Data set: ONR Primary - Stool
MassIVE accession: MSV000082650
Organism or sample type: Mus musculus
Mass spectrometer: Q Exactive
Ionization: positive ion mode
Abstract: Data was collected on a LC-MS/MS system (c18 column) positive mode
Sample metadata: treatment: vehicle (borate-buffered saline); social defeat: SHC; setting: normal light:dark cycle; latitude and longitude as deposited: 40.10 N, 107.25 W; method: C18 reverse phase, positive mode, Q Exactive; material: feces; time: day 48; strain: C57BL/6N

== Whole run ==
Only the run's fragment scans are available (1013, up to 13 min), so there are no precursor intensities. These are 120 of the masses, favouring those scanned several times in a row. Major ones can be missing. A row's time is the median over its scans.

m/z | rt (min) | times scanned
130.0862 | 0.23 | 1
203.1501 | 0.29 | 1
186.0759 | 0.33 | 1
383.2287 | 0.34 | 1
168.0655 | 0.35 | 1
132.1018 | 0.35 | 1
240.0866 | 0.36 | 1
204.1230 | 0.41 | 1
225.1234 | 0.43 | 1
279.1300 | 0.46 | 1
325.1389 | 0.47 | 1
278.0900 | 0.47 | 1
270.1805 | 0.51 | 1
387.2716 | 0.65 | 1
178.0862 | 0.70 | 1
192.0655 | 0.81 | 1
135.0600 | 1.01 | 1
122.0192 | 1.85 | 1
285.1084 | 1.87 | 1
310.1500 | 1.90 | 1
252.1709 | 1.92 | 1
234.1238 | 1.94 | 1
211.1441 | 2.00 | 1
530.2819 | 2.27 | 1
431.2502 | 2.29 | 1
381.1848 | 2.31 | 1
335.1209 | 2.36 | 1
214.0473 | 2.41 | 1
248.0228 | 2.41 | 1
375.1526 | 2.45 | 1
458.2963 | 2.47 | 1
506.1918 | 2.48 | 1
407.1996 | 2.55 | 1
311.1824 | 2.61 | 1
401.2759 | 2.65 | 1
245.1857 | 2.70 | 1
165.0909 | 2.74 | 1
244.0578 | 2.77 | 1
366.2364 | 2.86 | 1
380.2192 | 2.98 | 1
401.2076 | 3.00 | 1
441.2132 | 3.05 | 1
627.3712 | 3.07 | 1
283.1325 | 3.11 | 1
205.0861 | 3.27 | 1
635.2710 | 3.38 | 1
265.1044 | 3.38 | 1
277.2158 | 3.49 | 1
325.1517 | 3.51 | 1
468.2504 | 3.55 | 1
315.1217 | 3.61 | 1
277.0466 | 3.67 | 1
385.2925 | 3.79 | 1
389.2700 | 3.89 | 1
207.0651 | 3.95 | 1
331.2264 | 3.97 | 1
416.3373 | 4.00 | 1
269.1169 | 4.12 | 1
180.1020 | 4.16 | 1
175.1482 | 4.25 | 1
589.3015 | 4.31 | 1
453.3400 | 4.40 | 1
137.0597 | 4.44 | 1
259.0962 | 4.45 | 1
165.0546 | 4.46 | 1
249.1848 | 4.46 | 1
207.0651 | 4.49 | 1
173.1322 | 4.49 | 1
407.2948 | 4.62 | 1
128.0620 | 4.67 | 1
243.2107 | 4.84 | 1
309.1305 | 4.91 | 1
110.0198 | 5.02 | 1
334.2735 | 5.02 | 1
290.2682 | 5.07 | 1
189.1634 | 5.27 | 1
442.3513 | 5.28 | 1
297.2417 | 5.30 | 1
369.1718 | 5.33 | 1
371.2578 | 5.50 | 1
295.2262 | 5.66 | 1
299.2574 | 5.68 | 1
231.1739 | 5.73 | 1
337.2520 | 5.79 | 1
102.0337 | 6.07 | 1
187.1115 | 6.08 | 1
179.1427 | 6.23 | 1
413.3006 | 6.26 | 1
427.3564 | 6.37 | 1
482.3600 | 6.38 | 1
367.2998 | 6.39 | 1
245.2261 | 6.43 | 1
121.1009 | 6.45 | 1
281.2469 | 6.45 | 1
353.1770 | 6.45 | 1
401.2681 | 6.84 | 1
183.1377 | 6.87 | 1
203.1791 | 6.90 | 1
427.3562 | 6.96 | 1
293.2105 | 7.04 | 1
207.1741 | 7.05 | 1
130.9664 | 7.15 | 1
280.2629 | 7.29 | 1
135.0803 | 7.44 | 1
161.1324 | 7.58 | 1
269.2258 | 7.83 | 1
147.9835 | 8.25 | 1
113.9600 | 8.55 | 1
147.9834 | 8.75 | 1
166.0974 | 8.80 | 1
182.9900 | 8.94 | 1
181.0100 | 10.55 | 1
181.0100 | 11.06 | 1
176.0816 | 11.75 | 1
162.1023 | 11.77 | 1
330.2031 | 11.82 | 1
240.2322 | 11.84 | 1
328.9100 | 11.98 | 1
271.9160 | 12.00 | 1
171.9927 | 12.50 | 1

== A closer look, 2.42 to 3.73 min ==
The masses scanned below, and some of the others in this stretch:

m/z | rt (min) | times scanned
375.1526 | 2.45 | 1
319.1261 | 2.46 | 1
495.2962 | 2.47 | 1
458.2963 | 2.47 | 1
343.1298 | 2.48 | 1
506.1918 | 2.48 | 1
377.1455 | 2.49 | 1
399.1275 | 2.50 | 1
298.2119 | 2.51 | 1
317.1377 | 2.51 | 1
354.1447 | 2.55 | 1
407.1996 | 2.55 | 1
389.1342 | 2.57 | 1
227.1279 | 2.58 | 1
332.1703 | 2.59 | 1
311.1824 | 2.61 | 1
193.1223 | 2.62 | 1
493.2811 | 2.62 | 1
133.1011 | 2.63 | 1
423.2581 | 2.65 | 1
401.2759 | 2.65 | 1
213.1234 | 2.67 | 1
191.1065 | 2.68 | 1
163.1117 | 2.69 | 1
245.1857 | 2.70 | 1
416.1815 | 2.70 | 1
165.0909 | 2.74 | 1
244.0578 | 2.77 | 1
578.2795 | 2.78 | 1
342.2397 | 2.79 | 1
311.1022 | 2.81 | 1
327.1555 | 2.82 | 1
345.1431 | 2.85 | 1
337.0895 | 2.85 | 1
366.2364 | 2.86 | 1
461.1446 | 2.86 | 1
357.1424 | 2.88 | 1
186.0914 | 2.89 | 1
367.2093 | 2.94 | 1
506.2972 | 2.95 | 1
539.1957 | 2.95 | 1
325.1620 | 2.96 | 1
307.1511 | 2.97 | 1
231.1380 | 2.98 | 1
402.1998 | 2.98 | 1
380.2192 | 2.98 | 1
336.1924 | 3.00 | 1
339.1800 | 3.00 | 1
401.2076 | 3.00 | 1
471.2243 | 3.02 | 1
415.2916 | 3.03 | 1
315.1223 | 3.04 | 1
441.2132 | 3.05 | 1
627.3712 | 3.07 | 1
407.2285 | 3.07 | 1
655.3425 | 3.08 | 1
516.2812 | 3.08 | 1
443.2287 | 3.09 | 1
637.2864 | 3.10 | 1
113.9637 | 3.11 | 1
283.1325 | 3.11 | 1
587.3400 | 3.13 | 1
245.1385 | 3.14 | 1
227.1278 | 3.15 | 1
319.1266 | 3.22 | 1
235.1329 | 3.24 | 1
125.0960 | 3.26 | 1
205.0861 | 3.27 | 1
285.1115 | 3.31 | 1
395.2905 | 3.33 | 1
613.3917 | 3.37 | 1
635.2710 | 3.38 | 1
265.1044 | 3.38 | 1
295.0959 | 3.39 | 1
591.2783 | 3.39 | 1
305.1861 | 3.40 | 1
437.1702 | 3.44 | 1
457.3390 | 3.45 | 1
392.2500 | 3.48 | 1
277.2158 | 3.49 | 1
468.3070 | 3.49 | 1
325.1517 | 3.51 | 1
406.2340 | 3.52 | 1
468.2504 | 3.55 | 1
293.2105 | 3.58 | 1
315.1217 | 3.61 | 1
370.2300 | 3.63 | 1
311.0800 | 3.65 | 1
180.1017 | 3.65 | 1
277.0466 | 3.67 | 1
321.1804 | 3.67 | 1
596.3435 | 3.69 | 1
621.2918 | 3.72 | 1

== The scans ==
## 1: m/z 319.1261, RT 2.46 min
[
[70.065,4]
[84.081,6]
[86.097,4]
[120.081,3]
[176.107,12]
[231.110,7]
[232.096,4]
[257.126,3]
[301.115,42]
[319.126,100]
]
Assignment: Likely formula C14H20N2O5 ([M+Na]+, ion C14H20N2NaO5+).
Annotated peaks:
319.126: C14H20N2NaO5+ precursor
301.115: C14H18N2NaO4+ (loss of H2O)
257.126: C13H18N2NaO2+ (loss of CH2O3)
232.096: C13H14NO3+
231.110: C11H16N2NaO2+ (loss of C3H4O3)
176.107: C11H14NO+ (loss of C3H6NNaO4)
120.081: C8H10N+ (loss of C6H10NNaO5)
86.097: C5H12N+
84.081: C5H10N+
70.065: C4H8N+
Possible structures for C14H20N2O5 [M+Na]+ (probability):
20% CC(=O)NC(CCCCn1c(C=O)ccc1CO)C(=O)O (in silico)
7% CC=CC1CC(C(=O)O)N2C(=O)CC(O)C(NC(C)=O)C12
73% other

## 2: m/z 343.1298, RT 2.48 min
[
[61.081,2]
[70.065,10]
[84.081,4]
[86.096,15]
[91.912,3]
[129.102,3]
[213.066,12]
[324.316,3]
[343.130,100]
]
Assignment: By mass alone: 86.096 C5H12N+, 84.081 C5H10N+, 70.065 C4H8N+. Formula candidates: C18H19N2O5+, score 0.19. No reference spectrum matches.

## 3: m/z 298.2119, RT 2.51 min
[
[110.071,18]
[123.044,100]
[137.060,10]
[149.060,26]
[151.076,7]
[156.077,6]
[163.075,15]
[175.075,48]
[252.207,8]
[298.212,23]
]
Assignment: Ion formula C15H28N3O3+; adduct and structure open. This scan alone may not settle the call.
Annotated peaks:
298.212: C15H28N3O3+ precursor
252.207: C14H26N3O+ (loss of CH2O2)
163.075: C10H11O2+
156.077: C6H10N3O2+ (loss of C9H18O)
151.076: C9H11O2+ (loss of C6H17N3O)
149.060: C9H9O2+
137.060: C8H9O2+ (loss of C7H19N3O)
123.044: C7H7O2+ (loss of C8H21N3O)
110.071: C5H8N3+ (loss of C10H20O3)

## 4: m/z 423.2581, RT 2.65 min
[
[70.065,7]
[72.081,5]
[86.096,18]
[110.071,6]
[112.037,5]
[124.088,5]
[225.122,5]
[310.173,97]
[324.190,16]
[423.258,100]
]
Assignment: Likely formula C19H36N4O5 ([M+Na]+, ion C19H36N4NaO5+). This scan alone may not settle the call.
Annotated peaks:
423.258: C19H36N4NaO5+ precursor
324.190: C14H27N3NaO4+ (loss of C5H9NO)
310.173: C13H25N3NaO4+ (loss of C6H11NO)
225.122: C9H18N2NaO3+ (loss of C10H18N2O2)
124.088: C6H10N3+
112.037: C3H7NNaO2+
110.071: C5H8N3+
86.096: C5H12N+
72.081: C4H10N+
70.065: C4H8N+

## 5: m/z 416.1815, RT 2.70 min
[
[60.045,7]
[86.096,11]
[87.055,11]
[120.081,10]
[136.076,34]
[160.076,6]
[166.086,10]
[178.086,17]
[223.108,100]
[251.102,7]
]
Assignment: [M+H]+ of C21H25N3O6; probably Ser-Tyr-Phe, NC(CO)C(=O)NC(Cc1ccc(O)cc1)C(=O)NC(Cc1ccccc1)C(=O)O or a near isomer.
Annotated peaks:
251.102: C12H15N2O4+ (loss of C9H11NO2)
223.108: C11H15N2O3+ (loss of C10H11NO3)
178.086: C10H12NO2+
166.086: C9H12NO2+
160.076: C10H10NO+
136.076: C8H10NO+
120.081: C8H10N+
87.055: C3H7N2O+
86.096: C5H12N+
60.045: C2H6NO+

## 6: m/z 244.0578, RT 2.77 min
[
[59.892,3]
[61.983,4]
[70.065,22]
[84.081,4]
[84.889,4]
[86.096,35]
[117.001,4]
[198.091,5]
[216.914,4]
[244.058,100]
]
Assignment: Ion formula C11H11NNaO4+; adduct and structure open. Another ion of the same compound would help confirm this.

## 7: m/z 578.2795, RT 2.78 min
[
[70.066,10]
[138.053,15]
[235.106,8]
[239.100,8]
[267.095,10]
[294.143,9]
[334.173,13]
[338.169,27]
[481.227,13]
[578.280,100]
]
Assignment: Likely formula C25H41N5O9 ([M+Na]+, ion C25H41N5NaO9+).
Annotated peaks:
578.280: C25H41N5NaO9+ precursor
481.227: C20H34N4NaO8+ (loss of C5H7NO)
338.169: C14H25N3NaO5+
294.143: C12H21N3NaO4+
267.095: C10H16N2NaO5+
239.100: C9H16N2NaO4+
235.106: C10H16N2NaO3+
138.053: C5H9NNaO2+
70.066: C4H8N+

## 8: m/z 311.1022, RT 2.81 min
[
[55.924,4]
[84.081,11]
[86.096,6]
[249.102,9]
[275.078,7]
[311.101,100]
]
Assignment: Ion formula probably C17H15N2O4+. This scan alone may not settle the call.

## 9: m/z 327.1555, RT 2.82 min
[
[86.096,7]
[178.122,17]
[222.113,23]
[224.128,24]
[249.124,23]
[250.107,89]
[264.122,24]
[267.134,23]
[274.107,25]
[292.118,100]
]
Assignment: Ion formula probably C15H23N2O6+.
Annotated peaks:
292.118: C15H18NO5+ (loss of H2O + NH3)
274.107: C15H16NO4+ (loss of 2 H2O + NH3)
267.134: C13H19N2O4+ (loss of C2H4O2)
264.122: C14H18NO4+ (loss of CH5NO2)
250.107: C13H16NO4+ (loss of C2H7NO2)
249.124: C13H17N2O3+ (loss of C2H6O3)
224.128: C12H18NO3+ (loss of C3H5NO3)
222.113: C12H16NO3+ (loss of C3H7NO3)
178.122: C11H16NO+ (loss of C4H7NO5)
86.096: C5H12N+

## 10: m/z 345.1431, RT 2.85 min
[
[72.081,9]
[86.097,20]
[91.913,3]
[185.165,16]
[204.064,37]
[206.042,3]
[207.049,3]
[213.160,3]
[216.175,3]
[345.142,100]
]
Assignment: Ion formula probably C16H22N2NaO5+. This scan alone may not settle the call.
Annotated peaks:
345.142: C16H22N2NaO5+ precursor
206.042: C8H9NNaO4+ (loss of C8H13NO)
204.064: C9H11NNaO3+ (loss of C7H11NO2)
86.097: C5H12N+
72.081: C4H10N+

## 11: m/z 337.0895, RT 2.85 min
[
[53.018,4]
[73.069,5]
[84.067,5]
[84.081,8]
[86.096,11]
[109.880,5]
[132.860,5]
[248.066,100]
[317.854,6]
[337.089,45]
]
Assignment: By mass alone: 86.096 C5H12N+, 84.081 C5H10N+. Formula: undetermined. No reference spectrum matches.

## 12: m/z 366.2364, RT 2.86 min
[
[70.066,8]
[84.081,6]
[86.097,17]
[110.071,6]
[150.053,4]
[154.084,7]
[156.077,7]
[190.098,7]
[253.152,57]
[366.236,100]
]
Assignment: Likely formula C17H33N3O4 ([M+Na]+, ion C17H33N3NaO4+). This scan alone may not settle the call.
Annotated peaks:
366.236: C17H33N3NaO4+ precursor
253.152: C11H22N2NaO3+ (loss of C6H11NO)
190.098: C10H12N3O+
154.084: C6H13NNaO2+
150.053: C6H9NNaO2+
110.071: C5H8N3+
86.097: C5H12N+
84.081: C5H10N+
70.066: C4H8N+

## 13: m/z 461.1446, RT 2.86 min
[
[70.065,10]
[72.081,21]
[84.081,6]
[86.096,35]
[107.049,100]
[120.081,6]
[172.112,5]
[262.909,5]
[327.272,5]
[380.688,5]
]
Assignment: By mass alone: 172.112 C12H14N+, 120.081 C8H10N+, 107.049 C7H7O+, 86.096 C5H12N+, 84.081 C5H10N+, 72.081 C4H10N+, 70.065 C4H8N+. Formula candidates: C24H21N4O6+, score 0.21. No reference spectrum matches.

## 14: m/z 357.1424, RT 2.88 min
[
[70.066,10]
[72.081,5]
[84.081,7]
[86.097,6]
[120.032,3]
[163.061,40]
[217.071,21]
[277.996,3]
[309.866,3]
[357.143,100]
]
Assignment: Ion formula probably C17H22N2NaO5+. Another ion of the same compound would help confirm this.
Annotated peaks:
357.143: C17H22N2NaO5+ precursor
217.071: C10H12NNaO3+•
163.061: C6H11O5+ (loss of C11H11N2Na)
86.097: C5H12N+
84.081: C5H10N+
72.081: C4H10N+
70.066: C4H8N+

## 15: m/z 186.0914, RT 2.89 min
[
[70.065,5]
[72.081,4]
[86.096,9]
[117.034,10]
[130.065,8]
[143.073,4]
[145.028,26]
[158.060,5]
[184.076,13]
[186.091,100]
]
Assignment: Neutral losses: C2H4 to 158.060. By mass alone: 130.065 C9H8N+. Formula: undetermined. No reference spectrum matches.

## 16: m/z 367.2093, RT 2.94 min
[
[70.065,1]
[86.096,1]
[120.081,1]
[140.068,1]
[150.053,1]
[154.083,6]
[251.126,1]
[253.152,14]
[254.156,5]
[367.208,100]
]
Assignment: By mass alone: 120.081 C8H10N+, 86.096 C5H12N+, 70.065 C4H8N+. Formula: undetermined. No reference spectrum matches.

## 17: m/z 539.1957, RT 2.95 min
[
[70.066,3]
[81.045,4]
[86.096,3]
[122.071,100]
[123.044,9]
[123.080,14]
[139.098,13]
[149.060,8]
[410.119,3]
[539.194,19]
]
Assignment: By mass alone: 123.044 C7H7O2+, 122.071 C6H8N3+. Formula: undetermined. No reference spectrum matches.

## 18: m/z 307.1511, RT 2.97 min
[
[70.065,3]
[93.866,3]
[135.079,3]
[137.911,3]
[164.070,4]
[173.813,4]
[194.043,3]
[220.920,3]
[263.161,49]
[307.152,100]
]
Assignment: Ion formula C15H24NaO5+; adduct and structure open. This scan alone may not settle the call.
Annotated peaks:
307.152: C15H24NaO5+ precursor
263.161: C14H24NaO3+ (loss of CO2)
135.079: C7H12NaO+ (loss of C8H12O4)

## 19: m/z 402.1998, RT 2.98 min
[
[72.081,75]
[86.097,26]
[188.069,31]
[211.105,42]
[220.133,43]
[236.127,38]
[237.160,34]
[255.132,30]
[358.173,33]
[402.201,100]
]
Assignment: Likely formula C19H29N3O5 ([M+Na]+, ion C19H29N3NaO5+). This scan alone may not settle the call.
Annotated peaks:
402.201: C19H29N3NaO5+ precursor
358.173: C17H25N3NaO4+ (loss of C2H4O)
255.132: C10H20N2NaO4+ (loss of C9H9NO)
237.160: C13H21N2O2+ (loss of C6H8NNaO3)
236.127: C13H18NO3+ (loss of C6H11N2NaO2)
220.133: C13H18NO2+ (loss of C6H11N2NaO3)
211.105: C8H16N2NaO3+ (loss of C11H13NO2)
188.069: C9H11NNaO2+
86.097: C5H12N+
72.081: C4H10N+
Possible structures for C19H29N3O5 [M+Na]+ (probability):
10% Thr-Ile-Phe, CCC(C)C(NC(=O)C(N)C(C)O)C(=O)NC(Cc1ccccc1)C(=O)O
90% other

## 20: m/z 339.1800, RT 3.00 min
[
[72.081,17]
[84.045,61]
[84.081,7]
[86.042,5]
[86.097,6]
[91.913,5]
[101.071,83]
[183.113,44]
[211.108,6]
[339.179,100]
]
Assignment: By mass alone: 101.071 C4H9N2O+, 86.097 C5H12N+, 84.081 C5H10N+, 84.045 C4H6NO+, 72.081 C4H10N+. Formula: undetermined. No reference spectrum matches.

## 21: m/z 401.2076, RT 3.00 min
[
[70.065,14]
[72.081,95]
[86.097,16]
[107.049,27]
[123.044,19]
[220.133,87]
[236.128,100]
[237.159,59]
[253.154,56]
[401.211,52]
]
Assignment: By mass alone: 123.044 C7H7O2+, 107.049 C7H7O+, 86.097 C5H12N+, 72.081 C4H10N+, 70.065 C4H8N+. Formula candidates: C22H29N2O5+, score 0.42. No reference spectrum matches.

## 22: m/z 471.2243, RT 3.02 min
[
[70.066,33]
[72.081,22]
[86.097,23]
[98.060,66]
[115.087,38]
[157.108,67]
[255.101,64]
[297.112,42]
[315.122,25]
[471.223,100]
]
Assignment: By mass alone: 157.108 C6H13N4O+, 115.087 C5H11N2O+, 98.060 C5H8NO+, 86.097 C5H12N+, 72.081 C4H10N+, 70.066 C4H8N+. Formula: undetermined. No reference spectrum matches.

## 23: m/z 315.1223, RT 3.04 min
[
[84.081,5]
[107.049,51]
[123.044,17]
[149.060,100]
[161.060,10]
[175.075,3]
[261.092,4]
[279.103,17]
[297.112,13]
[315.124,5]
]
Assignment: Likely formula C18H18O5 ([M+H]+, ion C18H19O5+).
Annotated peaks:
315.124: C18H19O5+ precursor
297.112: C18H17O4+ (loss of H2O)
279.103: C18H15O3+ (loss of 2 H2O)
161.060: C10H9O2+ (loss of C8H10O3)
149.060: C9H9O2+ (loss of C9H10O3)
123.044: C7H7O2+ (loss of C11H12O3)
107.049: C7H7O+
Possible structures for C18H18O5 [M+H]+ (probability):
23% 4-Hydroxyenterolactone, O=C1OCC(Cc2cccc(O)c2)C1Cc1ccc(O)c(O)c1
20% 4'-Hydroxyenterolactone, O=C1OCC(Cc2ccc(O)c(O)c2)C1Cc1cccc(O)c1
6% 5-Hydroxyenterolactone, O=C1OCC(Cc2cccc(O)c2)C1Cc1cc(O)cc(O)c1
5% 2'-Hydroxyenterolactone, O=C1OCC(Cc2cccc(O)c2O)C1Cc1cccc(O)c1
46% other

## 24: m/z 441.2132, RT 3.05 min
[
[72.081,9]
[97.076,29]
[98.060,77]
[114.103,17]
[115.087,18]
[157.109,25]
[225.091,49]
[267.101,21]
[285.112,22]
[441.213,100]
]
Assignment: Likely formula C23H28N4O5 ([M+H]+, ion C23H29N4O5+).
Annotated peaks:
441.213: C23H29N4O5+ precursor
285.112: C17H17O4+ (loss of C6H12N4O)
267.101: C17H15O3+ (loss of C6H14N4O2)
225.091: C15H13O2+
157.109: C6H13N4O+
115.087: C5H11N2O+
114.103: C5H12N3+
98.060: C5H8NO+
97.076: C5H9N2+
72.081: C4H10N+
Possible structures for C23H28N4O5 [M+H]+ (probability):
13% N=C(N)NCCCCNC(=O)C1c2cc(CCC(=O)O)ccc2OC1c1ccc(O)cc1 (in silico)
3% N=C(N)NCCCCNC(=O)C1C(c2ccc(O)cc2)C(C(=O)O)C1c1ccc(O)cc1 (in silico)
84% other

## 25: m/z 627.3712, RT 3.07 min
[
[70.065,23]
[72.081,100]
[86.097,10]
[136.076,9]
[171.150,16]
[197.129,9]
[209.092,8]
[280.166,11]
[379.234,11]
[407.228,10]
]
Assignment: Likely formula C29H50N6O9 ([M+H]+, ion C29H51N6O9+).
Annotated peaks:
280.166: C14H22N3O3+
209.092: C10H13N2O3+
197.129: C10H17N2O2+
171.150: C9H19N2O+
136.076: C8H10NO+
86.097: C5H12N+
72.081: C4H10N+
70.065: C4H8N+
Possible structures for C29H50N6O9 [M+H]+ (probability):
12% CC(C)CC(NC(=O)C(C)NC(=O)C(NC(=O)C(NC(=O)C1CCCN1C(=O)C(N)CCC(=O)O)C(C)C)C(C)C)C(=O)O (in silico)
88% other

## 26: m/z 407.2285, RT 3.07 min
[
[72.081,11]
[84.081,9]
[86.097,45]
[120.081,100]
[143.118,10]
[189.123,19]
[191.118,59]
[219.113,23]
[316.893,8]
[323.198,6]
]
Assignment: Likely formula C20H30N4O5 ([M+H]+, ion C20H31N4O5+).
Annotated peaks:
323.198: C17H27N2O4+ (loss of C3H4N2O)
219.113: C12H15N2O2+ (loss of C8H16N2O3)
191.118: C11H15N2O+
189.123: C8H17N2O3+
143.118: C7H15N2O+
120.081: C8H10N+
86.097: C5H12N+
84.081: C5H10N+
72.081: C4H10N+
Possible structures for C20H30N4O5 [M+H]+ (probability):
10% CCC(C)C(NC(=O)CNC(=O)C(Cc1ccccc1)NC(=O)C(C)N)C(=O)O (in silico)
3% CC(C)CC(NC(=O)CNC(=O)C(Cc1ccccc1)NC(=O)C(C)N)C(=O)O (in silico)
87% other

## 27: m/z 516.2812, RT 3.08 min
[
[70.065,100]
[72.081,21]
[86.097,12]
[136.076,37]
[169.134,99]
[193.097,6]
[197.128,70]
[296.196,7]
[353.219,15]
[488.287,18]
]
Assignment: Likely formula C26H37N5O6 ([M+H]+, ion C26H38N5O6+).
Annotated peaks:
488.287: C25H38N5O5+ (loss of CO)
353.219: C17H29N4O4+ (loss of C9H9NO2)
296.196: C15H26N3O3+
197.128: C10H17N2O2+
193.097: C10H13N2O2+
169.134: C9H17N2O+
136.076: C8H10NO+
86.097: C5H12N+
72.081: C4H10N+
70.065: C4H8N+

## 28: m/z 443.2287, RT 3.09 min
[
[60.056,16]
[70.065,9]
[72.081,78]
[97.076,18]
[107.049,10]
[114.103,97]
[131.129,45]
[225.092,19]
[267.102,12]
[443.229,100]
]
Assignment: Likely formula C23H30N4O5 ([M+H]+, ion C23H31N4O5+).
Annotated peaks:
443.229: C23H31N4O5+ precursor
267.102: C17H15O3+ (loss of C6H16N4O2)
225.092: C15H13O2+
131.129: C5H15N4+
114.103: C5H12N3+
107.049: C7H7O+
97.076: C5H9N2+
72.081: C4H10N+
70.065: C4H8N+

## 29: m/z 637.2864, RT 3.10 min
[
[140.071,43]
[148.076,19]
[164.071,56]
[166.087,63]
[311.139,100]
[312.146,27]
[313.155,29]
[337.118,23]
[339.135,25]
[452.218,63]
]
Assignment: Ion formula probably C33H41N4O9+. This scan alone may not settle the call.
Annotated peaks:
452.218: C25H30N3O5+ (loss of C8H11NO4)
339.135: C19H19N2O4+
337.118: C19H17N2O4+
313.155: C18H21N2O3+
312.146: C15H22NO6+
311.139: C18H19N2O3+
166.087: C9H12NO2+
164.071: C9H10NO2+
148.076: C9H10NO+
140.071: C7H10NO2+

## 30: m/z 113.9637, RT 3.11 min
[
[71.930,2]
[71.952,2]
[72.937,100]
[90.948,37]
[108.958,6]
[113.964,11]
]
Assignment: Probably not a sample metabolite as such: iron adduct ion, FeC2H4NO+.

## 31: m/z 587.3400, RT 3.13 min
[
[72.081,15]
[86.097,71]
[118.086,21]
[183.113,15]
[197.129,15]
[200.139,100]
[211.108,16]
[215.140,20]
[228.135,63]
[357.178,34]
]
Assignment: Likely formula C26H46N6O9 ([M+H]+, ion C26H47N6O9+).
Annotated peaks:
228.135: C10H18N3O3+
215.140: C10H19N2O3+
211.108: C10H15N2O3+
200.139: C9H18N3O2+
197.129: C10H17N2O2+
183.113: C9H15N2O2+
118.086: C5H12NO2+
86.097: C5H12N+
72.081: C4H10N+

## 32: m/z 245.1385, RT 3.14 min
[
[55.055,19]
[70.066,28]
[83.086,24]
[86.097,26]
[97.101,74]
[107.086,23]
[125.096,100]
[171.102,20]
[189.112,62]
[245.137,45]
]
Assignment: Neutral losses: C6H10O5 to 83.086. By mass alone: 125.096 C8H13O+, 107.086 C8H11+, 97.101 C7H13+, 86.097 C5H12N+, 83.086 C6H11+, 70.066 C4H8N+, 55.055 C4H7+. Formula: undetermined. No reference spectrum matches.

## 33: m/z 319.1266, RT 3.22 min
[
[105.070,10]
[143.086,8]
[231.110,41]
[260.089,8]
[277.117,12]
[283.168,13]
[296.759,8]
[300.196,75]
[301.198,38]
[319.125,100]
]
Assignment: Ion formula C14H20N2NaO5+; adduct and structure open. This scan alone may not settle the call.

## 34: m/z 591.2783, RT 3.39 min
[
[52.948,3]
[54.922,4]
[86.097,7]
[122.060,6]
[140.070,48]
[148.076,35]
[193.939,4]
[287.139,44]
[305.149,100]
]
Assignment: Ion formula probably C32H39N4O7+.
Annotated peaks:
305.149: C16H21N2O4+
287.139: C16H19N2O3+
148.076: C9H10NO+
140.070: C7H10NO2+
122.060: C7H8NO+
86.097: C5H12N+

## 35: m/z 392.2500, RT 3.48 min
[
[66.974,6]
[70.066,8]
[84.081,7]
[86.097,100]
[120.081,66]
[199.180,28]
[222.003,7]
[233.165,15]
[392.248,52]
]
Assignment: By mass alone: 120.081 C8H10N+, 86.097 C5H12N+, 84.081 C5H10N+, 70.066 C4H8N+. Formula: undetermined. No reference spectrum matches.

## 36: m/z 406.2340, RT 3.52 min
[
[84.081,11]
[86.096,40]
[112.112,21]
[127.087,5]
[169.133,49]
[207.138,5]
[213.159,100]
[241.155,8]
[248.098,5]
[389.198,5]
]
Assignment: Likely formula C21H31N3O5 ([M+H]+, ion C21H32N3O5+). This scan alone may not settle the call.
Annotated peaks:
241.155: C12H21N2O3+ (loss of C9H11NO2)
213.159: C11H21N2O2+ (loss of C10H11NO3)
207.138: C13H19O2+ (loss of C8H13N3O3)
169.133: C9H17N2O+
127.087: C6H11N2O+
112.112: C7H14N+
86.096: C5H12N+
84.081: C5H10N+

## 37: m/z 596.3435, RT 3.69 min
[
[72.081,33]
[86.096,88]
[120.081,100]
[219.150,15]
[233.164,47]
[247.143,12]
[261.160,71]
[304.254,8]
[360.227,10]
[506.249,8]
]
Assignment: Ion formula probably C32H46N5O6+.
Annotated peaks:
360.227: C20H30N3O3+
261.160: C15H21N2O2+
233.164: C14H21N2O+
219.150: C13H19N2O+
120.081: C8H10N+
86.096: C5H12N+
72.081: C4H10N+
Possible structures for C32H45N5O6 [M+H]+ (probability):
10% CCC(C)C(NC(=O)C(NC(=O)C(N)Cc1ccccc1)C(C)C)C(=O)NC(Cc1ccccc1)C(=O)NC(C)C(=O)O
9% CC(C)CC(NC(=O)C(Cc1ccccc1)NC(=O)C(NC(=O)C(N)Cc1ccccc1)C(C)C)C(=O)NC(C)C(=O)O
5% CC(C)CC(N)C(=O)NC(C(=O)NC(Cc1ccccc1)C(=O)NC(Cc1ccccc1)C(=O)NC(C)C(=O)O)C(C)C
3% CC(C)CC(N)C(=O)NC(Cc1ccccc1)C(=O)NCC(=O)NC(CC(C)C)C(=O)NC(Cc1ccccc1)C(=O)O (in silico)
3% CC(C)CC(NC(=O)C(N)Cc1ccccc1)C(=O)NC(Cc1ccccc1)C(=O)NC(C)C(=O)NC(C(=O)O)C(C)C
70% other

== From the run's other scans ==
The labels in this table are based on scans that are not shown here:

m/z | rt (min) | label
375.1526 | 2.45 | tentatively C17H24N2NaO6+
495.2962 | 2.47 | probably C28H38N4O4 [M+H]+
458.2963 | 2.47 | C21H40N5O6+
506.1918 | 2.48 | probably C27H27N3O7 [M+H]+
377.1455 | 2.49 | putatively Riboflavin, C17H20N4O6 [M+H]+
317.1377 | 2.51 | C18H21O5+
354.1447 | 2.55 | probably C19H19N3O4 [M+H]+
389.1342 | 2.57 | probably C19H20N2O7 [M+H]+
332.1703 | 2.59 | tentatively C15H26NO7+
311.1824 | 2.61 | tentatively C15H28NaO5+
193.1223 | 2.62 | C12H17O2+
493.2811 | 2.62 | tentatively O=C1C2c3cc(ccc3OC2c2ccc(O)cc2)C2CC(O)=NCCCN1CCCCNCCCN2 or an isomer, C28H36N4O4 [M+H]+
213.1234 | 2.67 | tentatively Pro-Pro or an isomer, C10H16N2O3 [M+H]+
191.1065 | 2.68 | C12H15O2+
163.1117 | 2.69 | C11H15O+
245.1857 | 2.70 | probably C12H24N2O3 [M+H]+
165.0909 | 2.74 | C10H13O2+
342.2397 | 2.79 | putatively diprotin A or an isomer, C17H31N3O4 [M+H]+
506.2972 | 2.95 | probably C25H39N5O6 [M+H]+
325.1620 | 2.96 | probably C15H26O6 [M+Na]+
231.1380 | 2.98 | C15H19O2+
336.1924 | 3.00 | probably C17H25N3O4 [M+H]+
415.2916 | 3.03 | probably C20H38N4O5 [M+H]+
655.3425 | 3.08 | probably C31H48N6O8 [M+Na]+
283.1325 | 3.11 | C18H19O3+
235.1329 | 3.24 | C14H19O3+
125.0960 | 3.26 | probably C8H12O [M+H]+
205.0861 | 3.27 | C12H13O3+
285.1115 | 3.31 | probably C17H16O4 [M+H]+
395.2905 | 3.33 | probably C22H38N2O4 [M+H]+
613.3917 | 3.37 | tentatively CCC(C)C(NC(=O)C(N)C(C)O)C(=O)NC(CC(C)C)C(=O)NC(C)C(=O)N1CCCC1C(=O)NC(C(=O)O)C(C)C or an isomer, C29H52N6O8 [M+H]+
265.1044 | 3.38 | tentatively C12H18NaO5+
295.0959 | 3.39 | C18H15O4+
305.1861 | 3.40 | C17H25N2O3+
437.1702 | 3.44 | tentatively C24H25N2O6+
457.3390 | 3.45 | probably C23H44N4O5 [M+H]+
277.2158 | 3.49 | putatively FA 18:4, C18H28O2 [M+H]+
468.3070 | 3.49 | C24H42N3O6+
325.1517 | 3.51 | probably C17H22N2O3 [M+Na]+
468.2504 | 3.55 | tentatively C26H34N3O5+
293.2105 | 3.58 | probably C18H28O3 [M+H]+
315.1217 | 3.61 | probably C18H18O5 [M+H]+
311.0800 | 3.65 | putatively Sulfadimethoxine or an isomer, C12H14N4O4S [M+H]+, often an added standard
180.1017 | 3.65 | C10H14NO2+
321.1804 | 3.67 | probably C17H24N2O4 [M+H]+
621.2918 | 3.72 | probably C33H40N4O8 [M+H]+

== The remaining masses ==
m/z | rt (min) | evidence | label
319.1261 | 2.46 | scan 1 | probably C14H20N2O5 [M+Na]+
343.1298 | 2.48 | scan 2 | unknown
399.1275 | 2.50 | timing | probably [M+Na]+ of the molecule that gives 377.1455 (putatively Riboflavin)
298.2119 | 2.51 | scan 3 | probably C15H28N3O3+
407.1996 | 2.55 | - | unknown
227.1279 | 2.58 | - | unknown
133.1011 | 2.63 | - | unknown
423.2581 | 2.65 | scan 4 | probably C19H36N4O5 [M+Na]+
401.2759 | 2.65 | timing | probably [M+H]+ of the molecule that gives 423.2581 (C19H36N4O5)
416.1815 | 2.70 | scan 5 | likely Ser-Tyr-Phe or an isomer, C21H25N3O6 [M+H]+
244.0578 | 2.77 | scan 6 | probably C11H11NNaO4+
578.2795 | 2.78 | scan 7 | probably C25H41N5O9 [M+Na]+
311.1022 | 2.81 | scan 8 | tentatively C17H15N2O4+
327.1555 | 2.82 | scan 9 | tentatively C15H23N2O6+
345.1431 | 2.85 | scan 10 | tentatively C16H22N2NaO5+
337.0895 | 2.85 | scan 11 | unknown
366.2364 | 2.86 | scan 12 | probably C17H33N3O4 [M+Na]+
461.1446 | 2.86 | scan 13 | unknown
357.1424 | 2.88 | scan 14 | tentatively C17H22N2NaO5+
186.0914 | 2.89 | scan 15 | unknown
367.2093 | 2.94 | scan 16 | unknown
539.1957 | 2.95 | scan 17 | unknown
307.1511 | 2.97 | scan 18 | probably C15H24NaO5+
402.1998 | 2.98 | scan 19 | probably C19H29N3O5 [M+Na]+
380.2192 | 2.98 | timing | probably [M+H]+ of the molecule that gives 402.1998 (C19H29N3O5)
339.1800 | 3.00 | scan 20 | unknown
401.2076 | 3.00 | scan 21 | unknown
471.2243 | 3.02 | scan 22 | unknown
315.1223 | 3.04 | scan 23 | probably C18H18O5 [M+H]+
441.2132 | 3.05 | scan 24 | probably C23H28N4O5 [M+H]+
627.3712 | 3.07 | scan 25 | probably C29H50N6O9 [M+H]+
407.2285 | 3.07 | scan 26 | probably C20H30N4O5 [M+H]+
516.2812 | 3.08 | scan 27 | probably C26H37N5O6 [M+H]+
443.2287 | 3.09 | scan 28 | probably C23H30N4O5 [M+H]+
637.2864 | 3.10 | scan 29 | tentatively C33H41N4O9+
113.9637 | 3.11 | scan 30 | probably an iron adduct ion
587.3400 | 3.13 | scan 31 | probably C26H46N6O9 [M+H]+
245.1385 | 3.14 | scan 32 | unknown
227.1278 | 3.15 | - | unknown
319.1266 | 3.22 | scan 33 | probably C14H20N2NaO5+
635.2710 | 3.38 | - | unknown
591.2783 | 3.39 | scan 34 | tentatively C32H39N4O7+
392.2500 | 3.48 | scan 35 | unknown
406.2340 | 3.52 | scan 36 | probably C21H31N3O5 [M+H]+
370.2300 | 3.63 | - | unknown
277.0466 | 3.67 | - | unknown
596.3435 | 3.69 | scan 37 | tentatively C32H46N5O6+

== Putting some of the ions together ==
- At 2.49 min, 2 masses probably come from one molecule, putatively Riboflavin (C17H20N4O6): 377.1455 [M+H]+ and 399.1275 [M+Na]+.
- At 2.65 min, 2 masses probably come from one molecule, C19H36N4O5: 423.2581 [M+Na]+ and 401.2759 [M+H]+.
- At 2.98 min, 2 masses probably come from one molecule, C19H29N3O5: 402.1998 [M+Na]+ and 380.2192 [M+H]+.